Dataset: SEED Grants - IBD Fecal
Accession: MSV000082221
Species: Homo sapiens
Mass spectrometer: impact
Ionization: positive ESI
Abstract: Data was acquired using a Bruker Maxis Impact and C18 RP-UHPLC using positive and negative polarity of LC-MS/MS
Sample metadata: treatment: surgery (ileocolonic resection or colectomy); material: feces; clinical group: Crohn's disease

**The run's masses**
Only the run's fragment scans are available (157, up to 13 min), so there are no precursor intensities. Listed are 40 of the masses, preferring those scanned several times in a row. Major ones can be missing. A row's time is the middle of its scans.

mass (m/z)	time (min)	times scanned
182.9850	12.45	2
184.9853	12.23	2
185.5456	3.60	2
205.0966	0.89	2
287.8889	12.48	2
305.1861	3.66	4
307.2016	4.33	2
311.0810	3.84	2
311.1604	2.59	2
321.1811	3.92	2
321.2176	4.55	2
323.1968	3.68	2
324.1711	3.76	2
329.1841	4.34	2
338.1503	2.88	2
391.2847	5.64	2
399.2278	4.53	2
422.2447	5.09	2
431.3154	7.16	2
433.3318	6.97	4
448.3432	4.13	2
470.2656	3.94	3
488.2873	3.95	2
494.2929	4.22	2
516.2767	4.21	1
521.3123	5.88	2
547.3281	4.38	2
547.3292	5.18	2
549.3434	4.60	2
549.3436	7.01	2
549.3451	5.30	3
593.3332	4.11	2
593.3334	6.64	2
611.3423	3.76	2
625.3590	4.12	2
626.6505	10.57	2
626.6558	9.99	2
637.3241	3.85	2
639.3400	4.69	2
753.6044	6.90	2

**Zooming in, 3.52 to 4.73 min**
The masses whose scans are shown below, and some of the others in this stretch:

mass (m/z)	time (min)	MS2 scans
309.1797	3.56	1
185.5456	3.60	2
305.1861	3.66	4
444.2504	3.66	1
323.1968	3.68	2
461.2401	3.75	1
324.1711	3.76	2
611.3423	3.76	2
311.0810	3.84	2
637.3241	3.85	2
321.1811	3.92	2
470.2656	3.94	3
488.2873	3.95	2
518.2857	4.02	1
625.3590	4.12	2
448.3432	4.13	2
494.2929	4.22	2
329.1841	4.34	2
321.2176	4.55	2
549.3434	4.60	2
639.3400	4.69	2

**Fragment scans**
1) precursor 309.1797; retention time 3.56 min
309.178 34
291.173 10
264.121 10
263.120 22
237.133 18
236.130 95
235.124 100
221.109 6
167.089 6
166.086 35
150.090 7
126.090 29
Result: Candidate ion formulas, none certain: C16H25N2O4+, score 0.84. The first would be C16H24N2O4 as [M+H]+. If C16H25N2O4+: fragment formulas: 221.109 C15H13N2+, 166.086 C9H12NO2+, 150.090 C9H12NO+, 126.090 C7H12NO+.

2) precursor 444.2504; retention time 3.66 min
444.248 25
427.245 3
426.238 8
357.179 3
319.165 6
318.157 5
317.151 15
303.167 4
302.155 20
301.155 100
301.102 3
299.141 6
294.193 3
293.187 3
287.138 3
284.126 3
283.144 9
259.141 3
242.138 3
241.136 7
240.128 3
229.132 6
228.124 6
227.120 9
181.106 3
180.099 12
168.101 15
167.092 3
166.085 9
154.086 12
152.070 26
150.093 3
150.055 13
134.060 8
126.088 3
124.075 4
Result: Ion C24H34N3O5+, likely [M+H]+ of C24H33N3O5; structure open. (p = 0.89). Likely class: Tetrapyrroles and derivatives.
Peaks:
- 124.075 C7H10NO+
- 134.060 C8H8NO+
- 150.055 C8H8NO2+
- 152.070 C8H10NO2+
- 154.086 C8H12NO2+
- 168.101 C9H14NO2+
- 228.124 C11H18NO4+
- 229.132 C14H17N2O+
- 283.144 C17H19N2O2+
- 299.141 C22H19O+
- 301.155 C17H21N2O3+
- 302.155 C21H20NO+
- 319.165 C17H23N2O4+
- 426.238 C24H32N3O4+
- 444.248 C24H34N3O5+ (precursor)

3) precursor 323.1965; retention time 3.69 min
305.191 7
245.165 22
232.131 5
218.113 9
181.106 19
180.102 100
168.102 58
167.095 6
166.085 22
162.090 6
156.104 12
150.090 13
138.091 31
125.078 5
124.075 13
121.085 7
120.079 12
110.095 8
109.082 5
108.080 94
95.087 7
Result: Best ion formula, uncertain: C17H27N2O4+. (p = 0.64).
Peaks:
- 95.087 C7H11+
- 108.080 C7H10N+
- 121.085 C5H13O3+
- 124.075 C7H10NO+
- 138.091 C8H12NO+
- 150.090 C9H12NO+
- 162.090 C10H12NO+
- 166.085 C9H12NO2+
- 168.102 C9H14NO2+
- 232.131 C14H18NO2+
- 245.165 C15H21N2O+

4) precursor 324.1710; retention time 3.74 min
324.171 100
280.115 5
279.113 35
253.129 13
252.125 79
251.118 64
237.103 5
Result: Tentatively COc1ccc(-c2nc3ccc(C)cn3c2CC(=O)N(C)C)cc1 or a related isomer (C19H21N3O2, [M+H]+). (p = 0.52). Likely class: Azoles.
Possible structures for C19H21N3O2 [M+H]+ (probability):
- COc1ccc(-c2nc3ccc(C)cn3c2CC(=O)N(C)C)cc1: 0.13
- Cc1ccc(-c2[nH]c3cc(=O)c(C)cn3c2CC(=O)N(C)C)cc1: 0.06
- Cc1ccc(-c2nc3c(O)cc(C)cn3c2CC(=O)N(C)C)cc1: 0.05
- not listed: 0.76
Peaks:
- 237.103 C15H13N2O+
- 251.118 C16H15N2O+
- 279.113 C17H15N2O2+
- 324.171 C19H22N3O2+ (precursor)

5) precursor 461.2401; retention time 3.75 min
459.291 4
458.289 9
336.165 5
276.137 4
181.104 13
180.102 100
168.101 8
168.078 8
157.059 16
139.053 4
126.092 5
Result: Candidate ion formulas, none certain: C23H33N4O6+, score 0.09. Fragments with one fitting formula: 126.092 C7H12NO+.

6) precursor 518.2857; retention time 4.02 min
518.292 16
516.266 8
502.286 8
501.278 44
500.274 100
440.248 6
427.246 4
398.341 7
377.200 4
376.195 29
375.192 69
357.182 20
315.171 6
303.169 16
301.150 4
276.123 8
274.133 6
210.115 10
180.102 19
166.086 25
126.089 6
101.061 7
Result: Losses from the precursor: H2O to 500.274. Fragments with one fitting formula: 101.061 C5H9O2+.

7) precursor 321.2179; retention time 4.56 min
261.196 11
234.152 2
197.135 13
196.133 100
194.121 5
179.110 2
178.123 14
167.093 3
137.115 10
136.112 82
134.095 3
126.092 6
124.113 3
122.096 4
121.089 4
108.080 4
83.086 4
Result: Best ion formula, uncertain: C18H29N2O3+. (p = 0.81).
Peaks:
- 83.086 C6H11+
- 122.096 C8H12N+
- 126.092 C7H12NO+
- 136.112 C9H14N+
- 178.123 C11H16NO+
- 196.133 C11H18NO2+
- 261.196 C16H25N2O+

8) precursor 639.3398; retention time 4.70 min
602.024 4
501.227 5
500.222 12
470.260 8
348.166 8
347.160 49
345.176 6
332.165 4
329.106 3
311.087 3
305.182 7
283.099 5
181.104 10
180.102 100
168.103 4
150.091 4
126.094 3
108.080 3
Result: Ion C34H47N4O8+, likely [M+H]+ of C34H46N4O8; structure open. (p = 0.75).
Peaks:
- 150.091 C9H12NO+
- 305.182 C12H25N4O5+
- 345.176 C14H25N4O6+
- 347.160 C18H23N2O5+
- 348.166 C15H26NO8+

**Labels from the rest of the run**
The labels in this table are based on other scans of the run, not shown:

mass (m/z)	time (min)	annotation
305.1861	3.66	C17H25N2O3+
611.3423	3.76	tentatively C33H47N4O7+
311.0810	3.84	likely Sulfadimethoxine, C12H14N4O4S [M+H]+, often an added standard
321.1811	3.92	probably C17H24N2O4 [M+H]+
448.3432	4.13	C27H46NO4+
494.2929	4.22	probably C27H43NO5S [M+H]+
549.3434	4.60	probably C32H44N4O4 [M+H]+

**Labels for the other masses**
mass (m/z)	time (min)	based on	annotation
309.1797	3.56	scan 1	not assigned
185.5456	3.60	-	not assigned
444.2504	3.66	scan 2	probably C24H33N3O5 [M+H]+
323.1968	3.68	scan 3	tentatively C17H27N2O4+
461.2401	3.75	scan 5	not assigned
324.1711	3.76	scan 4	tentatively COc1ccc(-c2nc3ccc(C)cn3c2CC(=O)N(C)C)cc1 or an isomer, C19H21N3O2 [M+H]+
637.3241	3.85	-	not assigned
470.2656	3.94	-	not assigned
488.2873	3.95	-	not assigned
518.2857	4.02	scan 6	not assigned
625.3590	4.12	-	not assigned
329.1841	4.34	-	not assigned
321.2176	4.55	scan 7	tentatively C18H29N2O3+
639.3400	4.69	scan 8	probably C34H46N4O8 [M+H]+